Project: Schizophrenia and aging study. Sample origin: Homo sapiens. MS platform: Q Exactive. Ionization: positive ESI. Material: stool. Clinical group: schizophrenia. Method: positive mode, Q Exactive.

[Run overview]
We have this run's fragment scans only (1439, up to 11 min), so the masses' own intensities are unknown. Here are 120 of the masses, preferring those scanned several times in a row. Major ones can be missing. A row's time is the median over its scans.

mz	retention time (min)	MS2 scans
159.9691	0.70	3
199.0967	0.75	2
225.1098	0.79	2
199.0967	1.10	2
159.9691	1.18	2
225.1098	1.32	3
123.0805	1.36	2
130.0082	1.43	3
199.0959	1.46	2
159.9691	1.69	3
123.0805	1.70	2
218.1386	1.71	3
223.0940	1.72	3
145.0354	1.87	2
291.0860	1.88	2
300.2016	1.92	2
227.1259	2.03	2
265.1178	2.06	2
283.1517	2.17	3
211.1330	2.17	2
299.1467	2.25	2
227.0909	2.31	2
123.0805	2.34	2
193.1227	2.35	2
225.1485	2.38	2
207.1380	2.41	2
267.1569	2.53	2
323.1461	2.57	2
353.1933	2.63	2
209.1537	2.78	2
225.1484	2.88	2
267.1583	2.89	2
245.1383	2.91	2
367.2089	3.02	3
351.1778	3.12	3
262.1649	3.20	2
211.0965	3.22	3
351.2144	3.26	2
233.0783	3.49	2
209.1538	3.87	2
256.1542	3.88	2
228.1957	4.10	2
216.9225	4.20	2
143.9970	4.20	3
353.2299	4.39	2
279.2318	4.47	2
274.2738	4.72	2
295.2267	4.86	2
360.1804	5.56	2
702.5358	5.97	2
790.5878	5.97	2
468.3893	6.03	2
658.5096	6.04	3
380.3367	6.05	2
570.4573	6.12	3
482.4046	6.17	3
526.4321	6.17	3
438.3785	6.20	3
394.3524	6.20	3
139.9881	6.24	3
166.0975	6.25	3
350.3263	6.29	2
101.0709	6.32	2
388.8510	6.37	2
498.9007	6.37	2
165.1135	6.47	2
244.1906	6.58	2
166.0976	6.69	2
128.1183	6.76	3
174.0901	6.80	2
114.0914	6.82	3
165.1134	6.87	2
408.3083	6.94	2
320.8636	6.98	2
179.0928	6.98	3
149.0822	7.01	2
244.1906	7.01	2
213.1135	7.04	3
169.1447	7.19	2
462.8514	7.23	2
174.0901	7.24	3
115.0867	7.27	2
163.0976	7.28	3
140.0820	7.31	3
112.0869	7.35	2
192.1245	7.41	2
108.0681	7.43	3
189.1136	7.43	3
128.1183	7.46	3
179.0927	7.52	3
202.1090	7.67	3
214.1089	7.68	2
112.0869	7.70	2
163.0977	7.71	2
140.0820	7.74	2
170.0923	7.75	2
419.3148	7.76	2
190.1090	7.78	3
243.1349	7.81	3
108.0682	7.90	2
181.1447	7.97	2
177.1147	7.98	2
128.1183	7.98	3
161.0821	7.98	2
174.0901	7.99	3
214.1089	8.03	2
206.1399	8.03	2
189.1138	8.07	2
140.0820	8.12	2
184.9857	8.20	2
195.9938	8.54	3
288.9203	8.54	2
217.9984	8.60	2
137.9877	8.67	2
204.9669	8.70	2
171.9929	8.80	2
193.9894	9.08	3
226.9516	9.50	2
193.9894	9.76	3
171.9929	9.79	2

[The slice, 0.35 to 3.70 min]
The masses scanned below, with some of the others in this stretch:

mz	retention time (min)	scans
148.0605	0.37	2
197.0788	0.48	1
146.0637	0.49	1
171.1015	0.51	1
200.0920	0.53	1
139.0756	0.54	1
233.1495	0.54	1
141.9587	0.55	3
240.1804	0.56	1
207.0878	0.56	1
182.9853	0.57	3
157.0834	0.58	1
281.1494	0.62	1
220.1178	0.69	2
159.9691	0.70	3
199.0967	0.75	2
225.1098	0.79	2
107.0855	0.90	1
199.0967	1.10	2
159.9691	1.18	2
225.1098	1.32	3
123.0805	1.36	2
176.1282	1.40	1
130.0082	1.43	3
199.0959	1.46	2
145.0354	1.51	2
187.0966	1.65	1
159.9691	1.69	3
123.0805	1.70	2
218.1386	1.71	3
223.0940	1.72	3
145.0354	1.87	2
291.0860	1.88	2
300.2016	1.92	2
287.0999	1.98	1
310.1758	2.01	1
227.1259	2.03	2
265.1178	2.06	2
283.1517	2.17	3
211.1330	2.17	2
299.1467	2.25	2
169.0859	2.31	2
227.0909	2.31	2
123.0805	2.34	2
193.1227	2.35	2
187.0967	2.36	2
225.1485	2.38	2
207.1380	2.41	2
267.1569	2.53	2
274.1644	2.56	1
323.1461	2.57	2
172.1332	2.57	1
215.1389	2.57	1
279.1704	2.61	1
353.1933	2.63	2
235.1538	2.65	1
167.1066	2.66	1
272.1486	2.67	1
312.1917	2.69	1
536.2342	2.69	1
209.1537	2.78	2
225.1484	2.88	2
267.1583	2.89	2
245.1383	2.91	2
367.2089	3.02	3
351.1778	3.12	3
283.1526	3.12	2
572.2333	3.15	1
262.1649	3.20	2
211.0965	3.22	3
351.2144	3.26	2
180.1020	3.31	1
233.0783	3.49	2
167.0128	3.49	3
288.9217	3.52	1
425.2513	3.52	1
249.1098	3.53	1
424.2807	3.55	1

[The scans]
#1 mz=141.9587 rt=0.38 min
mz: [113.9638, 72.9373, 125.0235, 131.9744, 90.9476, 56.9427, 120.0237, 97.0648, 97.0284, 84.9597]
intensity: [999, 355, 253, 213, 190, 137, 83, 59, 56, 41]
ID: Reads as inorganic or metal-containing ion.

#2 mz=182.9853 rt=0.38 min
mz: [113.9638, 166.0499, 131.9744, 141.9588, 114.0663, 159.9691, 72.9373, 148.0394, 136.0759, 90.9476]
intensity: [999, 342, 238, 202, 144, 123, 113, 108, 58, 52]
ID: Reads as inorganic or metal-containing ion.

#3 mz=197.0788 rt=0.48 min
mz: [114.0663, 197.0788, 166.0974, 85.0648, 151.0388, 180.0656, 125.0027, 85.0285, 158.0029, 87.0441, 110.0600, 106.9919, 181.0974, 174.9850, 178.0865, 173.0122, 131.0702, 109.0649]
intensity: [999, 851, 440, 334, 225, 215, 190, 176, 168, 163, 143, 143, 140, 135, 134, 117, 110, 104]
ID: Ion formula probably C8H14NaO4+. This ion alone may not settle the call.

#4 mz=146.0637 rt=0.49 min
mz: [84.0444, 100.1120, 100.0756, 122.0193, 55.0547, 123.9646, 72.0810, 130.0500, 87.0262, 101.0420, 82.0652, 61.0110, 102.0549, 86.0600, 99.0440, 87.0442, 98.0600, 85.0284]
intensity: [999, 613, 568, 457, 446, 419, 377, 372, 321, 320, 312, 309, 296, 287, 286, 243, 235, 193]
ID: Ion formula probably C6H12NOS+.
Chance of each structure for C6H11NOS [M+H]+:
  5-methylsulfinylpentyl nitrile, C[S+]([O-])CCCCC#N (0.13)
  not listed (0.87)
Peaks:
  m/z 101.0420 C5H9S+
  m/z 100.0756 C5H10NO+
  m/z 98.0600 C5H8NO+
  m/z 87.0262 C4H7S+
  m/z 86.0600 C4H8NO+
  m/z 84.0444 C4H6NO+
  m/z 82.0652 C5H8N+
  m/z 72.0810 C4H10N+
  m/z 61.0110 C2H5S+
  m/z 55.0547 C4H7+

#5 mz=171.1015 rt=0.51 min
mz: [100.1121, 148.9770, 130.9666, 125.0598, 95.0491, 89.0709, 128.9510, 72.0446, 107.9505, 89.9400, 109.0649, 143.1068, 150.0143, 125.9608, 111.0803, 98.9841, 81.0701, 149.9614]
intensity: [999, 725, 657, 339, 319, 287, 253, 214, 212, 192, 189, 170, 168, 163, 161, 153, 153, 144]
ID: Precursor loses CO to 143.1068, C2H6O to 125.0598, C2H4O2 to 111.0803. Low-mass fragments fit 143.1068 C8H15O2+, 125.0598 C7H9O2+, 111.0803 C7H11O+, 109.0649 C7H9O+, 95.0491 C6H7O+, 81.0701 C6H9+. No formula scored well. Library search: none.

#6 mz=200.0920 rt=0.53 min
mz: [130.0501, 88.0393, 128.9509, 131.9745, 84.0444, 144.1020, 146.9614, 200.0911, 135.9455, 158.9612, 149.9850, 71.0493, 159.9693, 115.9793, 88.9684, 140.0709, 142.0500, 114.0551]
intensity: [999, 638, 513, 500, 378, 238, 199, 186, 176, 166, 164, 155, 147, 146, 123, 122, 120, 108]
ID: Likely formula C9H13NO4 ([M+H]+, ion C9H14NO4+).
Chance of each structure for C9H13NO4 [M+H]+:
  5-oxo-1-(3-oxobutyl)pyrrolidine-2-carboxylic acid, CC(=O)CCN1C(=O)CCC1C(=O)O (0.08)
  1-butanoyl-5-oxopyrrolidine-2-carboxylic acid, CCCC(=O)N1C(=O)CCC1C(=O)O (0.04)
  not listed (0.88)
Peaks:
  m/z 200.0911 C9H14NO4+ precursor
  m/z 144.1020 C7H14NO2+
  m/z 142.0500 C6H8NO3+
  m/z 140.0709 C7H10NO2+
  m/z 130.0501 C5H8NO3+
  m/z 114.0551 C5H8NO2+
  m/z 88.0393 C3H6NO2+
  m/z 84.0444 C4H6NO+
  m/z 71.0493 C4H7O+

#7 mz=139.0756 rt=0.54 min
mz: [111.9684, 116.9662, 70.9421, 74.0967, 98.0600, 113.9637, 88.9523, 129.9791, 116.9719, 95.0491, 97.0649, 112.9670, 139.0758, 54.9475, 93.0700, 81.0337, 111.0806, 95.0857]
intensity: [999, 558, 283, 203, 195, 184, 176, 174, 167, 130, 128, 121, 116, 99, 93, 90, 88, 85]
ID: Ion formula probably C8H11O2+. This ion alone may not settle the call. Some main peaks are unassigned, so the spectrum may be mixed.

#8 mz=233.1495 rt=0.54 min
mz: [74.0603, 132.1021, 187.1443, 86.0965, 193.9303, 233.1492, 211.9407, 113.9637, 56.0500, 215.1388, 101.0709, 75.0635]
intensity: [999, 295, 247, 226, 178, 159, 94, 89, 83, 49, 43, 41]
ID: Likely formula C10H20N2O4 ([M+H]+, ion C10H21N2O4+).
Peaks:
  m/z 233.1492 C10H21N2O4+ precursor
  m/z 215.1388 C10H19N2O3+
  m/z 187.1443 C9H19N2O2+
  m/z 132.1021 C6H14NO2+
  m/z 101.0709 C4H9N2O+
  m/z 86.0965 C5H12N+
  m/z 74.0603 C3H8NO+
  m/z 56.0500 C3H6N+

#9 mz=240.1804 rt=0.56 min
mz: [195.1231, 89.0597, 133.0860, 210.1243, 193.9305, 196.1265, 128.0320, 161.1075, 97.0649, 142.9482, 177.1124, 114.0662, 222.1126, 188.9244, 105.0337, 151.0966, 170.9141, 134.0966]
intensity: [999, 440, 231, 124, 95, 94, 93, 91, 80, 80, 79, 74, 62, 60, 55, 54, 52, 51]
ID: Tentatively 3,6,9,12-Tetraoxatetradecan-1-ol, CCOCCOCCOCCOCCO (C10H22O5, [M+NH4]+). Class: Organooxygen compounds.
Chance of each structure for C10H22O5 [M+NH4]+:
  3,6,9,12-Tetraoxatetradecan-1-ol, CCOCCOCCOCCOCCO (0.57)
  not listed (0.43)
Peaks:
  m/z 195.1231 C8H19O5+
  m/z 177.1124 C8H17O4+
  m/z 151.0966 C6H15O4+
  m/z 97.0649 C6H9O+
  m/z 89.0597 C4H9O2+

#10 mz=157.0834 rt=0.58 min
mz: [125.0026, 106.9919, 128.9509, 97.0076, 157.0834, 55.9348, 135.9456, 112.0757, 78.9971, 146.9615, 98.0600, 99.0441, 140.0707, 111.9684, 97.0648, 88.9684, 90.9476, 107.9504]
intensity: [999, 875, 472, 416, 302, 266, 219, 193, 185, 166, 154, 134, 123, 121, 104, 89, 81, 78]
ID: Ion formula probably C6H14NaO3+. This spectrum alone may not be enough to confirm it. Some main peaks are unassigned, so the spectrum may be mixed.

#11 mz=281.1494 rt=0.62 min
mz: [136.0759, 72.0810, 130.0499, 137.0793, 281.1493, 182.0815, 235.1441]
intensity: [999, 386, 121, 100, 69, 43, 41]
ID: [M+H]+ of C14H20N2O4; a weak lead is Val-Tyr, CC(C)C(N)C(=O)NC(Cc1ccc(O)cc1)C(=O)O or something close to it. Class: Carboxylic acids and derivatives.
Chance of each structure for C14H20N2O4 [M+H]+:
  Val-Tyr, CC(C)C(N)C(=O)NC(Cc1ccc(O)cc1)C(=O)O (0.22)
  Tyrosyl-Valine, CC(C)C(NC(=O)C(N)Cc1ccc(O)cc1)C(=O)O (0.05)
  not listed (0.73)
Peaks:
  m/z 281.1493 C14H21N2O4+ precursor
  m/z 235.1441 C13H19N2O2+
  m/z 182.0815 C9H12NO3+
  m/z 136.0759 C8H10NO+
  m/z 130.0499 C5H8NO3+
  m/z 72.0810 C4H10N+

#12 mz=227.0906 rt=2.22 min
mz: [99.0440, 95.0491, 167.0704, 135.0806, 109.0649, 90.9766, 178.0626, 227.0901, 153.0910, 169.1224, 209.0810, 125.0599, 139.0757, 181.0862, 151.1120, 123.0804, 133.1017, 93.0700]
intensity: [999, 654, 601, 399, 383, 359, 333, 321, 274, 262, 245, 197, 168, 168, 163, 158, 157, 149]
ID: Likely formula C11H14O5 ([M+H]+, ion C11H15O5+).
Peaks:
  m/z 227.0901 C11H15O5+ precursor
  m/z 209.0810 C11H13O4+
  m/z 181.0862 C10H13O3+
  m/z 178.0626 C10H10O3+•
  m/z 167.0704 C9H11O3+
  m/z 153.0910 C9H13O2+
  m/z 139.0757 C8H11O2+
  m/z 135.0806 C9H11O+
  m/z 125.0599 C7H9O2+
  m/z 123.0804 C8H11O+
  m/z 109.0649 C7H9O+
  m/z 99.0440 C5H7O2+
  m/z 95.0491 C6H7O+
  m/z 93.0700 C7H9+

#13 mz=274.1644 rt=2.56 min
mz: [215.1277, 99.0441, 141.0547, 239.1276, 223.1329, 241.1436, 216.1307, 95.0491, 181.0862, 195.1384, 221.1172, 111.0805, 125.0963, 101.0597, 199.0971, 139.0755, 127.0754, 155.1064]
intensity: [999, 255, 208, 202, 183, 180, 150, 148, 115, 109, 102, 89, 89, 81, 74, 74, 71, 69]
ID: The ion is C13H24NO5+.
Peaks:
  m/z 239.1276 C13H19O4+
  m/z 221.1172 C13H17O3+
  m/z 215.1277 C11H19O4+
  m/z 199.0971 C10H15O4+
  m/z 195.1384 C12H19O2+
  m/z 181.0862 C10H13O3+
  m/z 155.1064 C9H15O2+
  m/z 141.0547 C7H9O3+
  m/z 139.0755 C8H11O2+
  m/z 127.0754 C7H11O2+
  m/z 125.0963 C8H13O+
  m/z 111.0805 C7H11O+
  m/z 101.0597 C5H9O2+
  m/z 99.0441 C5H7O2+
  m/z 95.0491 C6H7O+

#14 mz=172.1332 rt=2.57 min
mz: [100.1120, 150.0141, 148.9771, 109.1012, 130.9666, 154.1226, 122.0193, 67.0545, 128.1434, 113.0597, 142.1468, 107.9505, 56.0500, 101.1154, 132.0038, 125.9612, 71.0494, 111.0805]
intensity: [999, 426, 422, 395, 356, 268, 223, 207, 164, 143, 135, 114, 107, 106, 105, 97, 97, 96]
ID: The ion is C9H18NO2+.
Peaks:
  m/z 154.1226 C9H16NO+
  m/z 113.0597 C6H9O2+
  m/z 111.0805 C7H11O+
  m/z 109.1012 C8H13+
  m/z 71.0494 C4H7O+
  m/z 67.0545 C5H7+

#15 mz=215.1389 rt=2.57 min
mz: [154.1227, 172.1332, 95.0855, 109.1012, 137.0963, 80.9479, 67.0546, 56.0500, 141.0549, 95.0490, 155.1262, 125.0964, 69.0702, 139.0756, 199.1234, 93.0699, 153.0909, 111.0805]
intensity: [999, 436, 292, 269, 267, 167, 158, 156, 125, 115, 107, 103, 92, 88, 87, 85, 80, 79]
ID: Likely Dethiobiotin, CC1NC(=O)NC1CCCCCC(=O)O (C10H18N2O3, [M+H]+).
Chance of each structure for C10H18N2O3 [M+H]+:
  Dethiobiotin, CC1NC(=O)NC1CCCCCC(=O)O (0.74)
  not listed (0.26)
Peaks:
  m/z 172.1332 C9H18NO2+
  m/z 154.1227 C9H16NO+
  m/z 153.0909 C9H13O2+
  m/z 141.0549 C7H9O3+
  m/z 139.0756 C8H11O2+
  m/z 137.0963 C9H13O+
  m/z 125.0964 C8H13O+
  m/z 111.0805 C7H11O+
  m/z 109.1012 C8H13+
  m/z 95.0855 C7H11+
  m/z 95.0490 C6H7O+
  m/z 93.0699 C7H9+
  m/z 69.0702 C5H9+
  m/z 67.0546 C5H7+
  m/z 56.0500 C3H6N+

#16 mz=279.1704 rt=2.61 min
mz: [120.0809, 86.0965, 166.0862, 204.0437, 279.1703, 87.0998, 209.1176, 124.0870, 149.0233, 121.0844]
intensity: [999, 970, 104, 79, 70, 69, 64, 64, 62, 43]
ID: [M+H]+ of C15H22N2O3. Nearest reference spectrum H-Leu-Phe-OH, CC(C)CC(N)C(=O)NC(Cc1ccccc1)C(=O)O; the fit is partial, so an isomer is as likely. Compound class: Carboxylic acids and derivatives.
Peaks:
  m/z 279.1703 C15H23N2O3+ precursor
  m/z 166.0862 C9H12NO2+
  m/z 149.0233 C8H5O3+
  m/z 120.0809 C8H10N+
  m/z 86.0965 C5H12N+

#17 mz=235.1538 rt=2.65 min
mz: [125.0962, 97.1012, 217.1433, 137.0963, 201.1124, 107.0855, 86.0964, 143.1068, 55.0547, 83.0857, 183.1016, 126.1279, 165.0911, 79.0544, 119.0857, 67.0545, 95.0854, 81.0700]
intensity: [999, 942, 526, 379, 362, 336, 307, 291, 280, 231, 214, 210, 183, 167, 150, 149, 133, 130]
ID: Precursor loses H2O to 217.1433. Low-mass fragments fit 143.1068 C8H15O2+, 126.1279 C8H16N+, 97.1012 C7H13+, 86.0964 C5H12N+, 83.0857 C6H11+, 67.0545 C5H7+, 55.0547 C4H7+. Often a marker: 86.0964 (leucine or isoleucine immonium); isomers are possible. No formula scored well. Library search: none.

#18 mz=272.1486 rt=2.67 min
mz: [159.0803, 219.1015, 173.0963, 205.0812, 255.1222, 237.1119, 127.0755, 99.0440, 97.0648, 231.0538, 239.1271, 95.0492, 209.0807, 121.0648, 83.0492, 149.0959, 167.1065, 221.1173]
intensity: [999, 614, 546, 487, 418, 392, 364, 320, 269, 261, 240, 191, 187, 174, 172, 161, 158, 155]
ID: Likely formula C13H18O5 ([M+NH4]+, ion C13H22NO5+).
Peaks:
  m/z 255.1222 C13H19O5+
  m/z 237.1119 C13H17O4+
  m/z 219.1015 C13H15O3+
  m/z 209.0807 C11H13O4+
  m/z 173.0963 C12H13O+
  m/z 167.1065 C10H15O2+
  m/z 159.0803 C11H11O+
  m/z 149.0959 C10H13O+
  m/z 127.0755 C7H11O2+
  m/z 121.0648 C8H9O+
  m/z 99.0440 C5H7O2+
  m/z 97.0648 C6H9O+
  m/z 95.0492 C6H7O+
  m/z 83.0492 C5H7O+

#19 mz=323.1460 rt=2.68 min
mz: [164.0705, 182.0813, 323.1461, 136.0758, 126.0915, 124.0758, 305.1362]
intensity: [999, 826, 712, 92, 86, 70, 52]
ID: C13H19N6O4+ fits the precursor's mass; [M+H]+ of C13H18N6O4. Structure not assigned.
Peaks:
  m/z 323.1461 C13H19N6O4+ precursor
  m/z 305.1362 C13H17N6O3+
  m/z 182.0813 C9H12NO3+
  m/z 164.0705 C9H10NO2+
  m/z 136.0758 C8H10NO+
  m/z 126.0915 C7H12NO+
  m/z 124.0758 C7H10NO+

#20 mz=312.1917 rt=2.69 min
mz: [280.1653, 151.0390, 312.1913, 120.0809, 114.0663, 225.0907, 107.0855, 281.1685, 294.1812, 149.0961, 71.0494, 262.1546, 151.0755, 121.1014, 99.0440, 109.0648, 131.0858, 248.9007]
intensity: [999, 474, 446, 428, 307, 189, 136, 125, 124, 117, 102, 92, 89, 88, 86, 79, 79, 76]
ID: Likely formula C15H25N3O4 ([M+H]+, ion C15H26N3O4+).
Peaks:
  m/z 312.1913 C15H26N3O4+ precursor
  m/z 294.1812 C15H24N3O3+
  m/z 280.1653 C14H22N3O3+
  m/z 262.1546 C14H20N3O2+
  m/z 151.0755 C9H11O2+
  m/z 151.0390 C8H7O3+
  m/z 149.0961 C10H13O+
  m/z 131.0858 C10H11+
  m/z 121.1014 C9H13+
  m/z 120.0809 C8H10N+
  m/z 114.0663 C4H8N3O+
  m/z 109.0648 C7H9O+
  m/z 107.0855 C8H11+
  m/z 99.0440 C5H7O2+
  m/z 71.0494 C4H7O+

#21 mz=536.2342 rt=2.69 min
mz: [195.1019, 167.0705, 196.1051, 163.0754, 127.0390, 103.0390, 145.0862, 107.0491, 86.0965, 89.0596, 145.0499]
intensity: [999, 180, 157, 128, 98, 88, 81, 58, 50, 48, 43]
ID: Likely formula C23H34O13 ([M+NH4]+, ion C23H38NO13+).
Peaks:
  m/z 195.1019 C11H15O3+
  m/z 167.0705 C9H11O3+
  m/z 163.0754 C10H11O2+
  m/z 145.0862 C7H13O3+
  m/z 145.0499 C6H9O4+
  m/z 127.0390 C6H7O3+
  m/z 107.0491 C7H7O+
  m/z 103.0390 C4H7O3+
  m/z 89.0596 C4H9O2+

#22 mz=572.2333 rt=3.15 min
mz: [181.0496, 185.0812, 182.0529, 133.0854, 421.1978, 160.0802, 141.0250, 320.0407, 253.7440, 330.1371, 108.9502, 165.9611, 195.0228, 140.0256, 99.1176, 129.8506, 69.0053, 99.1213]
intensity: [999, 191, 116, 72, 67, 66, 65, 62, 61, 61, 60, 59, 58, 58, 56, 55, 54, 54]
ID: Ion formula probably C26H38NO13+.
Peaks:
  m/z 185.0812 C9H13O4+
  m/z 181.0496 C9H9O4+
  m/z 165.9611 C2NO8+
  m/z 133.0854 C6H13O3+
  m/z 99.1176 C7H15+

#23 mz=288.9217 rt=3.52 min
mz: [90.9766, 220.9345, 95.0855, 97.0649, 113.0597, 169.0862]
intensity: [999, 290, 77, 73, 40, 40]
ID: No formula scored well. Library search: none.

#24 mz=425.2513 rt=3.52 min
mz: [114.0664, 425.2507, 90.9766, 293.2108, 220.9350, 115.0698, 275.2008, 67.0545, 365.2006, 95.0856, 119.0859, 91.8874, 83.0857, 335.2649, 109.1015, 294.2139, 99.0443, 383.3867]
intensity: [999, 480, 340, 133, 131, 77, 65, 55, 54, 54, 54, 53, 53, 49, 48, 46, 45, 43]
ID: Low-mass fragments fit 119.0859 C9H11+, 114.0664 C4H8N3O+, 95.0856 C7H11+, 83.0857 C6H11+, 67.0545 C5H7+. No formula scored well. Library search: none.

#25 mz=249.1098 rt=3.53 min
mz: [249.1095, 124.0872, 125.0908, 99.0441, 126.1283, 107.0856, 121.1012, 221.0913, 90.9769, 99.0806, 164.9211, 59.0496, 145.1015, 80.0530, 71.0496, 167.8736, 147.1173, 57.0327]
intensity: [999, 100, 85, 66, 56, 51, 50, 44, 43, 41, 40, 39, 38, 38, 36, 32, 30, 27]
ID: The ion is C12H18NaO4+. A better scan would help confirm this.

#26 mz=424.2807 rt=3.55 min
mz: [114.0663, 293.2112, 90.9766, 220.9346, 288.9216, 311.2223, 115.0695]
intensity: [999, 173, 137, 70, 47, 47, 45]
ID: Low-mass fragments fit 114.0663 C4H8N3O+. Tentative formulas, best first: C22H38N3O5+, score 0.28. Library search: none.

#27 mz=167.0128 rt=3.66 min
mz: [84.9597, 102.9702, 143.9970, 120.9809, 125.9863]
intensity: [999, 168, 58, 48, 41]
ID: Reads as inorganic or metal-containing ion.

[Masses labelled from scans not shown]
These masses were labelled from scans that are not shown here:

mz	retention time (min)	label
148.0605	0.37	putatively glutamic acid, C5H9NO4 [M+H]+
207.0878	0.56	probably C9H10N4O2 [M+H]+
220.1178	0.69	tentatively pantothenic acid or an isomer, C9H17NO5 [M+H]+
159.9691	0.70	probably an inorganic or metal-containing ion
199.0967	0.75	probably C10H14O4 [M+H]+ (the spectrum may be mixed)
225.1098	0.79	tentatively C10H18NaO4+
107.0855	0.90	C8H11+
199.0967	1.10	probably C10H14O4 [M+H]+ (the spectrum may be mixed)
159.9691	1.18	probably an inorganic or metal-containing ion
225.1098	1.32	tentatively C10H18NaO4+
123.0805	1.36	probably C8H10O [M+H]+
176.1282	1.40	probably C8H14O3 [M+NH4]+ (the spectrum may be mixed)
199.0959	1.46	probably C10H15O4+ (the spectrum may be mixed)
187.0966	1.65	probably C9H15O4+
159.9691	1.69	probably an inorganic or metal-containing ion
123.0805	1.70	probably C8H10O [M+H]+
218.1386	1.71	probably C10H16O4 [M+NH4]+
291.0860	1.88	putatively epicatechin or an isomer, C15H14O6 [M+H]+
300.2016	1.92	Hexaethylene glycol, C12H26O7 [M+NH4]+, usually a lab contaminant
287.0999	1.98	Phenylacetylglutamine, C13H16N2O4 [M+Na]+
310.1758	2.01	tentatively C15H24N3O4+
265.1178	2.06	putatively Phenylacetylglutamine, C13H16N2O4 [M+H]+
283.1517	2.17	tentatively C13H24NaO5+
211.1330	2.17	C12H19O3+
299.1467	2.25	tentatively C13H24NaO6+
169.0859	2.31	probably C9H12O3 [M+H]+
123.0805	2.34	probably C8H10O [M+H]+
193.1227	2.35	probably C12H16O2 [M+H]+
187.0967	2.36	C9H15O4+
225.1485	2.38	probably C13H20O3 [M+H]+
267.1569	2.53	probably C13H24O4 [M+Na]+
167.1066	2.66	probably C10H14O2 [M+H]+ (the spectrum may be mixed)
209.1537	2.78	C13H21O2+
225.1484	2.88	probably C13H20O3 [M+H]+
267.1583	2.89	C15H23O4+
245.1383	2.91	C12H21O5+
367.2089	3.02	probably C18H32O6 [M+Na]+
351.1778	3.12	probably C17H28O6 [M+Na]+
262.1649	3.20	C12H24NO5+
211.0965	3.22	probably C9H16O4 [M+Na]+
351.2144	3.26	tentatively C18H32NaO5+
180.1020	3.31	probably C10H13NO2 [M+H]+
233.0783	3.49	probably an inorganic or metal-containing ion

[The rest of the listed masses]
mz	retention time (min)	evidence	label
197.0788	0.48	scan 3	tentatively C8H14NaO4+
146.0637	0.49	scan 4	tentatively C6H12NOS+
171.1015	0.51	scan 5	no label
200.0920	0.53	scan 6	probably C9H13NO4 [M+H]+
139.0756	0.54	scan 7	tentatively C8H11O2+ (the spectrum may be mixed)
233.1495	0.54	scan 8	probably C10H20N2O4 [M+H]+
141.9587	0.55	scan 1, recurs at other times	probably an inorganic or metal-containing ion (perhaps background, or a peak's tail)
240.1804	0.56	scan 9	tentatively 3,6,9,12-Tetraoxatetradecan-1-ol, C10H22O5 [M+NH4]+, usually a lab contaminant
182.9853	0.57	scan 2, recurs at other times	probably an inorganic or metal-containing ion (perhaps background, or a peak's tail)
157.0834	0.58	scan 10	tentatively C6H14NaO3+ (the spectrum may be mixed)
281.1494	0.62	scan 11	tentatively Val-Tyr or an isomer, C14H20N2O4 [M+H]+
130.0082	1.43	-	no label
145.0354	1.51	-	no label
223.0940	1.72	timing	probably [M+Na]+ of the molecule that gives 218.1386 (C10H16O4)
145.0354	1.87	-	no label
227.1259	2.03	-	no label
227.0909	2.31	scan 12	probably C11H14O5 [M+H]+
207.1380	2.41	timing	probably [M+H-H2O]+ of the molecule that gives 225.1485 (C13H20O3)
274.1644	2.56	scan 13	C13H24NO5+
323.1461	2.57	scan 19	probably C13H18N6O4 [M+H]+
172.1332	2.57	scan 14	C9H18NO2+
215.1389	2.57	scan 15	likely Dethiobiotin, C10H18N2O3 [M+H]+
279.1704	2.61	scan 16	tentatively H-Leu-Phe-OH or an isomer, C15H22N2O3 [M+H]+
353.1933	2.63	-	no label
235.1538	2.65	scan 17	no label
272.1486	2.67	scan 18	probably C13H18O5 [M+NH4]+
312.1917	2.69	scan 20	probably C15H25N3O4 [M+H]+
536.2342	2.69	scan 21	probably C23H34O13 [M+NH4]+
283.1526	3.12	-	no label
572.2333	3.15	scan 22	tentatively C26H38NO13+
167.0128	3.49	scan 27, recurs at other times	probably an inorganic or metal-containing ion (perhaps background, or a peak's tail)
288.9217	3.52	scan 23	no label
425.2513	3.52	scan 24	no label
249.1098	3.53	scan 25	probably C12H18NaO4+
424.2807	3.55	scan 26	no label

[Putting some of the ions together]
- At 1.71 min, 2 masses probably come from one molecule, C10H16O4: 218.1386 [M+NH4]+ and 223.0940 [M+Na]+.
- At 2.38 min, 2 masses probably come from one molecule, C13H20O3: 225.1485 [M+H]+ and 207.1380 [M+H-H2O]+.